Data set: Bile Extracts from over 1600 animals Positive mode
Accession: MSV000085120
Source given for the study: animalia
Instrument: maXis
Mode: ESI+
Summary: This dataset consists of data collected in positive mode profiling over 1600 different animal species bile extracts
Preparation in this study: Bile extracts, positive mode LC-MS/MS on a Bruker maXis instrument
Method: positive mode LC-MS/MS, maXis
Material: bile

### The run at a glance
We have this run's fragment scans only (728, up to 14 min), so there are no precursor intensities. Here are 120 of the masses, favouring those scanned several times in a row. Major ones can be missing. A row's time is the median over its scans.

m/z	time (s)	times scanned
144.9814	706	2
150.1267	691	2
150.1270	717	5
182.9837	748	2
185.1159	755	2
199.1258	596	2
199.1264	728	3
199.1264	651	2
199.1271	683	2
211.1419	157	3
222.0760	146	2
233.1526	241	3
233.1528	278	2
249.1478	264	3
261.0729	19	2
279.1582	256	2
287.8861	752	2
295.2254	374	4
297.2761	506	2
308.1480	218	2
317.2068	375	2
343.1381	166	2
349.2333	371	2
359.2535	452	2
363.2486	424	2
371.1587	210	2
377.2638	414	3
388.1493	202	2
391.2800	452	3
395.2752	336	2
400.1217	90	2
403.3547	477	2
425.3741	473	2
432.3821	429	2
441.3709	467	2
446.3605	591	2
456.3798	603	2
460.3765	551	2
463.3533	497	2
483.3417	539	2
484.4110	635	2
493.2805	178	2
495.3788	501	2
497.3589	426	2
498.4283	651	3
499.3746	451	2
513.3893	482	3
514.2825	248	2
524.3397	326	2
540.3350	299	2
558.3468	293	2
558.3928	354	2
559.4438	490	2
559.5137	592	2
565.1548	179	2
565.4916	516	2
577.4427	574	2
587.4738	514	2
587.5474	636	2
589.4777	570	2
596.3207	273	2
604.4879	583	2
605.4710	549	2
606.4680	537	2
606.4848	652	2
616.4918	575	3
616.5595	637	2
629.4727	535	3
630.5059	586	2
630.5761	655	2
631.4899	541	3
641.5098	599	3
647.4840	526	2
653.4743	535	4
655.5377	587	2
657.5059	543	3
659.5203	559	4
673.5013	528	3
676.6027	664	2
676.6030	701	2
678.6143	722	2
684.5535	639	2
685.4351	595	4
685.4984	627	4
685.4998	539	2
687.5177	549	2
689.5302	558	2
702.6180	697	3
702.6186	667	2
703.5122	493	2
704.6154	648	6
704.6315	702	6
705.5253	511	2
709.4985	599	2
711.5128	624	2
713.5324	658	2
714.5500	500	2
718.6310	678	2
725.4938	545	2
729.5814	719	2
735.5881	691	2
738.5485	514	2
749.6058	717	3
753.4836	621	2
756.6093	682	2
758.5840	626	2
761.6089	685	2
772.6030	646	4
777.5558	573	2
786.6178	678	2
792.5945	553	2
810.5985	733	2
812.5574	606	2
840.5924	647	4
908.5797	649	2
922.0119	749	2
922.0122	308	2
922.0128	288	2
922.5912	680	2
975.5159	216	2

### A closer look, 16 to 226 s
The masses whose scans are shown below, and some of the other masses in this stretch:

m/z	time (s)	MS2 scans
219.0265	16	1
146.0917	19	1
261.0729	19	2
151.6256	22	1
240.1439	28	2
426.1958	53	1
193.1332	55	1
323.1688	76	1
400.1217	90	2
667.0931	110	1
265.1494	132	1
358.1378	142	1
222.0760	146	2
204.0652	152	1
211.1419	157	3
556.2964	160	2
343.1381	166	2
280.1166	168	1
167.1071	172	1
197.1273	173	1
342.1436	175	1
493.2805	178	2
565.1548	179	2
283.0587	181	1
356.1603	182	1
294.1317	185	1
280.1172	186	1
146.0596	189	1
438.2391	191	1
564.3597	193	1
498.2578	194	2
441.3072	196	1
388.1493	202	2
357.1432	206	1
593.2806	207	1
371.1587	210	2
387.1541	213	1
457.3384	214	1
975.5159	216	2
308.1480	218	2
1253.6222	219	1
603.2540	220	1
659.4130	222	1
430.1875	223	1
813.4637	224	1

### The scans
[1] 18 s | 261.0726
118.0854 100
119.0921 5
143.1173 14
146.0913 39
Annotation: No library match. Formula: undetermined. Low-mass fragments fit 146.0913 C5H12N3O2+, 118.0854 C5H12NO2+.

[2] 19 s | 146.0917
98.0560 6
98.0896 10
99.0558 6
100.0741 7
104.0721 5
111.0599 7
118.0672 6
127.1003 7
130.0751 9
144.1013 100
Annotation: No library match. Formula: undetermined. Losses from the precursor: CH4S to 98.0896. Low-mass fragments fit 99.0558 C4H7N2O+.

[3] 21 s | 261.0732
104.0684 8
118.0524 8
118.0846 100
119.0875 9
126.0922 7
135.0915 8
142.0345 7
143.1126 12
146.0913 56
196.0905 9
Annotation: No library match. Formula: undetermined. Low-mass fragments fit 146.0913 C5H12N3O2+, 118.0846 C5H12NO2+.

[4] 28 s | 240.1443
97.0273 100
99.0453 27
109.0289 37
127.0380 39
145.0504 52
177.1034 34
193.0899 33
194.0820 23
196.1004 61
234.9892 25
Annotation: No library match. Formula: undetermined.

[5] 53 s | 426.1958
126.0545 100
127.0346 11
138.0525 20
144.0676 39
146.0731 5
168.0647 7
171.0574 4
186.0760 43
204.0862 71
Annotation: Ion C17H32NO11+, likely [M+H]+ of C17H31NO11; structure open. Likely class: Organooxygen compounds.
Chance of each structure for C17H31NO11 [M+H]+: 0.07 CCCOC1OC(CO)C(O)C(OC2OC(CO)C(O)C(O)C2NC(C)=O)C1O; 0.05 CCCOCC1OC(O)C(O)C(O)C1OC1OC(CO)C(O)C(O)C1NC(C)=O; 0.04 CCCOC1C(OC2C(O)C(CO)OC(O)C2NC(C)=O)OC(CO)C(O)C1O; 0.84 not listed
Annotated peaks: 126.0545: C6H8NO2+; 168.0647: C8H10NO3+; 186.0760: C8H12NO4+; 204.0862: C8H14NO5+

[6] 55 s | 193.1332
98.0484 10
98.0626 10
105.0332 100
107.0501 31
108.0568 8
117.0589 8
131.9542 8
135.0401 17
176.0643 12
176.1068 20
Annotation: Ion C11H17N2O+, likely [M+H]+ of C11H16N2O; structure open. Likely class: Benzene and substituted derivatives.
Annotated peaks: 105.0332: C7H5O+ loss of C4H12N2; 176.1068: C11H14NO+ loss of NH3

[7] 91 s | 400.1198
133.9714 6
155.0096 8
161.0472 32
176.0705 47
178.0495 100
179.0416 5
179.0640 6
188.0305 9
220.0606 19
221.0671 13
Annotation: Ion formula probably C17H22NO10+.
Annotated peaks: 133.9714: C2NO6+; 176.0705: C10H10NO2+; 178.0495: C9H8NO3+; 220.0606: C11H10NO4+ loss of C6H12O6

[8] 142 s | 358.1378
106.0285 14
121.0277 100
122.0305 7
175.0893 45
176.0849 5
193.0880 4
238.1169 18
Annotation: Ion C18H20N3O5+, likely [M+H]+ of C18H19N3O5; structure open. Likely class: Carboxylic acids and derivatives.
Annotated peaks: 106.0285: C6H4NO+; 121.0277: C7H5O2+; 238.1169: C11H16N3O3+ loss of C7H4O2

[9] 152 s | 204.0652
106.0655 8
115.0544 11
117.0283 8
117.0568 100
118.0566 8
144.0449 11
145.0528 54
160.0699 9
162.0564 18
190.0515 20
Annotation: Ion C11H10NO3+, likely [M+H]+ of C11H9NO3; structure open.
Chance of each structure for C11H9NO3 [M+H]+: 0.23 2-methyl-1-oxo-1,2-dihydroisoquinoline-4-carboxylic acid, Cn1cc(C(=O)O)c2ccccc2c1=O; 0.77 not listed
Annotated peaks: 106.0655: C7H8N+ loss of C4H2O3; 115.0544: C9H7+ loss of C2H3NO3; 144.0449: C9H6NO+ loss of C2H4O2

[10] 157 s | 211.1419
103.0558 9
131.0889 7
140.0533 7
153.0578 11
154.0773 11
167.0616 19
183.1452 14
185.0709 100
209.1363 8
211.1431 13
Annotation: Ion formula probably C11H19N2O2+. This scan alone may not settle the call. Much of the strong signal is not assigned to this ion.

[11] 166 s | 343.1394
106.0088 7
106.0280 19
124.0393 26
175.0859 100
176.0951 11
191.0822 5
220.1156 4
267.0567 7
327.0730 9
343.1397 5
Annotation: Ion formula probably C17H19N4O4+.
Annotated peaks: 106.0280: C6H4NO+; 124.0393: C6H6NO2+; 175.0859: C10H11N2O+ loss of C7H8N2O3; 191.0822: C10H11N2O2+ loss of C7H8N2O2; 343.1397: C17H19N4O4+ precursor

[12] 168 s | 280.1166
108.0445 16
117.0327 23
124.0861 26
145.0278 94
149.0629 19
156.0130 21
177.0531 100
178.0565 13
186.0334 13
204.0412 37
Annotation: Ion C14H18NO5+, likely [M+H]+ of C14H17NO5; structure open.
Chance of each structure for C14H17NO5 [M+H]+: 0.19 COc1cc(C=CC(=O)OCC(=O)N(C)C)ccc1O; 0.06 CCOC(=O)CNC(=O)C=Cc1ccc(O)c(OC)c1; 0.05 COc1cc(C=CC(=O)NCCCC(=O)O)ccc1O (in silico); 0.03 CCNC(=O)COC(=O)C=Cc1ccc(O)c(OC)c1; 0.67 not listed
Annotated peaks: 108.0445: C6H6NO+ loss of C8H12O4; 117.0327: C8H5O+ loss of C6H13NO4; 145.0278: C9H5O2+ loss of C5H13NO3; 177.0531: C10H9O3+ loss of C4H9NO2

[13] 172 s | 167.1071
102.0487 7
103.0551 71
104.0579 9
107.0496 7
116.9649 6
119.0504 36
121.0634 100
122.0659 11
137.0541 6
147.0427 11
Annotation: Ion formula probably C10H15O2+.
Annotated peaks: 103.0551: C8H7+; 107.0496: C7H7O+ loss of C3H8O; 121.0634: C8H9O+ loss of C2H6O

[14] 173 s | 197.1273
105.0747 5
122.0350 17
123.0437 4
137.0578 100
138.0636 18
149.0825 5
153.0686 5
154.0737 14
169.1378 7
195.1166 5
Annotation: Ion formula probably C10H17N2O2+. Much of the strong signal is not assigned to this ion.

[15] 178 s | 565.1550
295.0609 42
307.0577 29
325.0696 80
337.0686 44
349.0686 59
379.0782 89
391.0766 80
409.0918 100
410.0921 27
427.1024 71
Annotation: Ion formula C26H29O14+; adduct and structure open. Much of the strong signal is not assigned to this ion.

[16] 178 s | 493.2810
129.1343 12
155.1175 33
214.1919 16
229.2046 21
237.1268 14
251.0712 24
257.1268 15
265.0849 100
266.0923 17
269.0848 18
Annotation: Ion C28H37N4O4+, likely [M+H]+ of C28H36N4O4; structure open. This scan alone may not settle the call.
Chance of each structure for C28H36N4O4 [M+H]+: 0.22 O=C1C2c3cc(ccc3OC2c2ccc(O)cc2)C2CC(O)=NCCCN1CCCCNCCCN2; 0.12 O=C1CC2NCCCNCCCCN(CCCN1)C(=O)C=Cc1ccc(O)c(c1)Oc1ccc2cc1; 0.12 O=C1CC2NCCCNCCCCN(CCCN1)C(=O)C1c3c(cccc32)OC1c1ccc(O)cc1; 0.54 not listed
Annotated peaks: 155.1175: C8H15N2O+; 237.1268: C17H17O+; 251.0712: C16H11O3+; 257.1268: C15H17N2O2+; 265.0849: C17H13O3+; 266.0923: C15H12N3O2+

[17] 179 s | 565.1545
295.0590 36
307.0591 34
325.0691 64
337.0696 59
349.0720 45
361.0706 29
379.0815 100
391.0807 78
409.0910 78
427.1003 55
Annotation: Ion formula C26H29O14+; adduct and structure open. Likely class: Flavonoids.
Annotated peaks: 295.0590: C17H11O5+; 307.0591: C18H11O5+; 325.0691: C18H13O6+; 337.0696: C19H13O6+; 427.1003: C22H19O9+ loss of C4H10O5

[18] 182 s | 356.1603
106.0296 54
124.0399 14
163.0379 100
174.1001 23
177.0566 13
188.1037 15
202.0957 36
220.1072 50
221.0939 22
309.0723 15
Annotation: Ion C19H22N3O4+, likely [M+H]+ of C19H21N3O4; structure open. This scan alone may not settle the call.
Annotated peaks: 106.0296: C6H4NO+; 124.0399: C6H6NO2+; 163.0379: C9H7O3+ loss of C10H15N3O; 202.0957: C11H12N3O+ loss of C8H10O3; 220.1072: C11H14N3O2+ loss of C8H8O2

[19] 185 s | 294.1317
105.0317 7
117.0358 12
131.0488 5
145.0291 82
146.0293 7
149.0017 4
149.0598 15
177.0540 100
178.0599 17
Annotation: Ion formula C15H20NO5+; adduct and structure open.
Annotated peaks: 131.0488: C9H7O+ loss of C6H13NO4; 145.0291: C9H5O2+ loss of C6H15NO3; 149.0598: C9H9O2+ loss of C6H11NO3; 177.0540: C10H9O3+ loss of C5H11NO2

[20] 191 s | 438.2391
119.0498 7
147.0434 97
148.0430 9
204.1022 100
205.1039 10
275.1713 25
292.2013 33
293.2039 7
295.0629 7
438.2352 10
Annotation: C25H31N3O4, [M+H]+: Dicoumaroyl Spermidine or an isomer (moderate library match). O=C(C=Cc1ccc(O)cc1)NCCCCNCCCNC(=O)C=Cc1ccc(O)cc1.
Annotated peaks: 119.0498: C8H7O+; 147.0434: C9H7O2+; 204.1022: C12H14NO2+; 292.2013: C16H26N3O2+ loss of C9H6O2; 438.2352: C25H32N3O4+ precursor

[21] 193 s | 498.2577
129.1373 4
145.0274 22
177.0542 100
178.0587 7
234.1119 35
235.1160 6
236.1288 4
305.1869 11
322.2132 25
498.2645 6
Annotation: [M+H]+ of Di-feruloyl-spermidine (C27H35N3O6); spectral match. COc1cc(C=CC(=O)NCCCCNCCCNC(=O)C=Cc2ccc(O)c(OC)c2)ccc1O.
Annotated peaks: 145.0274: C9H5O2+; 177.0542: C10H9O3+ feruloyl acylium; 234.1119: C13H16NO3+

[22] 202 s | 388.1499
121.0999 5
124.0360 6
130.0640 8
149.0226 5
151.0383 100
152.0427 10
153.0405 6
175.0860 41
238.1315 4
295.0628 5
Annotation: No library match. Formula candidates: C19H22N3O6+, score 0.49.

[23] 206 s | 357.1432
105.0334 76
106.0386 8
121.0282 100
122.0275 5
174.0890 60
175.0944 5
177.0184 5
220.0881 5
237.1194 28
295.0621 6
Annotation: Ion C19H21N2O5+, likely [M+H]+ of C19H20N2O5; structure open.
Chance of each structure for C19H20N2O5 [M+H]+: 0.07 O=C(NCCCC(NC(=O)c1ccc(O)cc1)C(=O)O)c1ccccc1 (in silico); 0.05 O=C(NCCCC(NC(=O)c1ccccc1)C(=O)O)c1ccc(O)cc1 (in silico); 0.04 O=C(NCCCC(NC(=O)c1ccccc1O)C(=O)O)c1ccccc1 (in silico); 0.84 not listed
Annotated peaks: 105.0334: C7H5O+; 121.0282: C7H5O2+; 177.0184: C9H5O4+ loss of C10H16N2O

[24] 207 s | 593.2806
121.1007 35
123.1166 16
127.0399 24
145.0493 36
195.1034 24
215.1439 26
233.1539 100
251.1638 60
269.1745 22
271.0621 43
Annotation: Ion formula probably C27H45O14+.
Chance of each structure for C27H44O14 [M+H]+: 0.07 CC1CCC2C1C1C(CCC2(O)COC2OC(CO)C(O)C(O)C2O)C1(C)C(=O)OC1OC(CO)C(O)C(O)C1O; 0.06 C=C1OC(CO)(OCC2(O)CCC(C(C)(C)OC3OC(CO)C(O)C(O)C3O)CC3C2CC(=O)C3(C)O)C(O)C1O (in silico); 0.87 not listed
Annotated peaks: 121.1007: C9H13+; 123.1166: C9H15+; 145.0493: C6H9O4+; 215.1439: C15H19O+; 233.1539: C15H21O2+; 251.1638: C15H23O3+; 269.1745: C15H25O4+

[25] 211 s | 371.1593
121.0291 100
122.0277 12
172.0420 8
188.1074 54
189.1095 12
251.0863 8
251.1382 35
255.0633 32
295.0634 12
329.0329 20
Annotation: Ion formula probably C20H23N2O5+.
Annotated peaks: 121.0291: C7H5O2+; 188.1074: C12H14NO+ loss of C8H9NO4; 251.1382: C13H19N2O3+ loss of C7H4O2; 255.0633: C15H11O4+ loss of C5H12N2O

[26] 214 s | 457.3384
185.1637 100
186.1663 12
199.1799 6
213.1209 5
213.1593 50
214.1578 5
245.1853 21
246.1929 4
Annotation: Ion C23H45N4O5+, likely [M+H]+ of C23H44N4O5; structure open.
Annotated peaks: 185.1637: C10H21N2O+; 199.1799: C11H23N2O+; 213.1593: C11H21N2O2+; 214.1578: C15H20N+; 245.1853: C12H25N2O3+

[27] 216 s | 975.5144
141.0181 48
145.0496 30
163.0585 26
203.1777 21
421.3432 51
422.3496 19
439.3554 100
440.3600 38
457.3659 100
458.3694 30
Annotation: Ion C48H79O20+, likely [M+H]+ of C48H78O20; structure open.
Annotated peaks: 141.0181: C6H5O4+; 145.0496: C6H9O4+; 163.0585: C6H11O5+; 203.1777: C15H23+; 421.3432: C30H45O+; 439.3554: C30H47O2+; 457.3659: C30H49O3+

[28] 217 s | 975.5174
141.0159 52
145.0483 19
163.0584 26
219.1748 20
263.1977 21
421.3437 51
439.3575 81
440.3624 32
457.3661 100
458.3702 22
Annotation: Ion C48H79O20+, likely [M+H]+ of C48H78O20; structure open.
Annotated peaks: 145.0483: C6H9O4+; 163.0584: C6H11O5+; 219.1748: C15H23O+; 263.1977: C17H27O2+; 421.3437: C30H45O+; 439.3575: C30H47O2+; 457.3661: C30H49O3+

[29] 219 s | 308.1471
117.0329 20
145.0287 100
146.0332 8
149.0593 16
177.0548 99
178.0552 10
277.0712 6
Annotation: Ion formula C16H22NO5+; adduct and structure open.
Annotated peaks: 117.0329: C8H5O+ loss of C8H17NO4; 145.0287: C9H5O2+ loss of C7H17NO3; 149.0593: C9H9O2+ loss of C7H13NO3; 177.0548: C10H9O3+ loss of C6H13NO2

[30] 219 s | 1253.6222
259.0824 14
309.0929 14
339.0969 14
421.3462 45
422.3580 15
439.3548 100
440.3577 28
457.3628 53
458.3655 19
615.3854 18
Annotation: [M+H]+ of C59H96O28; a weak lead is CC1OC(OC2C(OC3C(OC4CCC5(C)C(CCC6(C)C5CC=C5C7CC(C)(C)C(O)C(OC8OCC(O)C(OC9OC(CO)C(O)C(O)C9O)C8O)C7(C)CCC56C)C4(C)CO)OC(C(=O)O)C(O)C3O)OC(CO)C(O)C2O)C(O)C(O)C1O or something close to it. Likely class: Prenol lipids.
Annotated peaks: 259.0824: C11H15O7+; 421.3462: C30H45O+; 439.3548: C30H47O2+; 457.3628: C30H49O3+

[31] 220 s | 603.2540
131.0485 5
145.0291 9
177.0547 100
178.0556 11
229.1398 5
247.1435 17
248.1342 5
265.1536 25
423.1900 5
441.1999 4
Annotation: Ion C30H39N2O11+, likely [M+H]+ of C30H38N2O11; structure open.
Chance of each structure for C30H38N2O11 [M+H]+: 0.16 COc1cc(C=CC(=O)NCCCCNC(=O)C=Cc2ccc(OC3OC(CO)C(O)C(O)C3O)c(OC)c2)ccc1O (in silico); 0.84 not listed
Annotated peaks: 131.0485: C9H7O+; 145.0291: C9H5O2+; 177.0547: C10H9O3+; 247.1435: C14H19N2O2+; 265.1536: C14H21N2O3+; 423.1900: C24H27N2O5+ loss of C6H12O6; 441.1999: C24H29N2O6+ loss of C6H10O5

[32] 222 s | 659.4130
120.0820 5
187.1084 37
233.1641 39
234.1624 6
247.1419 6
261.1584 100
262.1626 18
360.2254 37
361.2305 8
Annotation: Ion C34H55N6O7+, likely [M+H]+ of C34H54N6O7; structure open.
Annotated peaks: 187.1084: C8H15N2O3+; 233.1641: C14H21N2O+; 261.1584: C15H21N2O2+

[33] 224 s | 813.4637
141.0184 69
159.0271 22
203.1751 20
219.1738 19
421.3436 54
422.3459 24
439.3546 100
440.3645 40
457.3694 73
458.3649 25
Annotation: [M+H]+ of C42H68O15; a weak lead is Kudzusaponin SA1, CC1(C)CC2C3=CCC4C5(C)CCC(OC6OC(C(=O)O)C(O)C(O)C6OC6OC(CO)C(O)C(O)C6O)C(C)(CO)C5CCC4(C)C3(C)CCC2(C)C(O)C1O or something close to it.
Chance of each structure for C42H68O15 [M+H]+: 0.35 Kudzusaponin SA1, CC1(C)CC2C3=CCC4C5(C)CCC(OC6OC(C(=O)O)C(O)C(O)C6OC6OC(CO)C(O)C(O)C6O)C(C)(CO)C5CCC4(C)C3(C)CCC2(C)C(O)C1O; 0.04 CC1(CO)CCC2(CO)C(O)CC3(C)C(=CCC4C5(C)CCC(OC6OC(C(=O)O)C(O)C(OC7OC(CO)C(O)C(O)C7O)C6O)C(C)(C)C5CCC43C)C2C1; 0.04 CC1(CO)CC(O)C2(C)CCC3(C)C(=CCC4C5(C)CCC(OC6OC(C(=O)O)C(O)C(O)C6OC6OC(CO)C(O)C(O)C6O)C(C)(CO)C5CCC43C)C2C1; 0.57 not listed
Annotated peaks: 141.0184: C6H5O4+; 159.0271: C6H7O5+; 219.1738: C15H23O+; 421.3436: C30H45O+; 439.3546: C30H47O2+; 457.3694: C30H49O3+

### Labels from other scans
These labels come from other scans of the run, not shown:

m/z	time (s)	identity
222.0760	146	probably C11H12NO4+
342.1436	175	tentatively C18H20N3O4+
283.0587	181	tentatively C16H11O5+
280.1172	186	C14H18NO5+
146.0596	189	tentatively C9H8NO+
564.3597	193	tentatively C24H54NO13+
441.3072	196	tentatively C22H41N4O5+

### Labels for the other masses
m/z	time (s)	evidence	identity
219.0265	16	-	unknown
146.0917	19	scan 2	unknown
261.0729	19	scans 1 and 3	unknown
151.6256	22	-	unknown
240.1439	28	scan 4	unknown
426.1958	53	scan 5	probably C17H31NO11 [M+H]+
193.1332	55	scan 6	probably C11H16N2O [M+H]+
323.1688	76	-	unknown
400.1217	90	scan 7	tentatively C17H22NO10+
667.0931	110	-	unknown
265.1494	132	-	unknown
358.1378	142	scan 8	probably C18H19N3O5 [M+H]+
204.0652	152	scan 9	probably C11H9NO3 [M+H]+
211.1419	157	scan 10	tentatively C11H19N2O2+ (the spectrum may be mixed)
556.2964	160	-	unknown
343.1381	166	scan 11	tentatively C17H19N4O4+
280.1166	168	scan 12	probably C14H17NO5 [M+H]+
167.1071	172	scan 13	tentatively C10H15O2+
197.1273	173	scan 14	tentatively C10H17N2O2+ (the spectrum may be mixed)
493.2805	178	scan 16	probably C28H36N4O4 [M+H]+
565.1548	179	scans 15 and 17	probably C26H29O14+ (the spectrum may be mixed)
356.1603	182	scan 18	probably C19H21N3O4 [M+H]+
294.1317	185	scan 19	C15H20NO5+
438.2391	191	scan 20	tentatively Dicoumaroyl Spermidine or an isomer, C25H31N3O4 [M+H]+
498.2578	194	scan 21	putatively Di-feruloyl-spermidine, C27H35N3O6 [M+H]+
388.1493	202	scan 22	unknown
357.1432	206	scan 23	probably C19H20N2O5 [M+H]+
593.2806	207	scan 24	tentatively C27H45O14+
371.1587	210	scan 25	tentatively C20H23N2O5+
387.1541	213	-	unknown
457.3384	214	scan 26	probably C23H44N4O5 [M+H]+
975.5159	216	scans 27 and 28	probably C48H78O20 [M+H]+
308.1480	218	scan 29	C16H22NO5+
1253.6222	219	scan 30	tentatively CC1OC(OC2C(OC3C(OC4CCC5(C)C(CCC6(C)C5CC=C5C7CC(C)(C)C(O)C(OC8OCC(O)C(OC9OC(CO)C(O)C(O)C9O)C8O)C7(C)CCC56C)C4(C)CO)OC(C(=O)O)C(O)C3O)OC(CO)C(O)C2O)C(O)C(O)C1O or an isomer, C59H96O28 [M+H]+
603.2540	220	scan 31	probably C30H38N2O11 [M+H]+
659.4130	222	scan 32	probably C34H54N6O7 [M+H]+
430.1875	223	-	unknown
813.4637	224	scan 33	tentatively Kudzusaponin SA1 or an isomer, C42H68O15 [M+H]+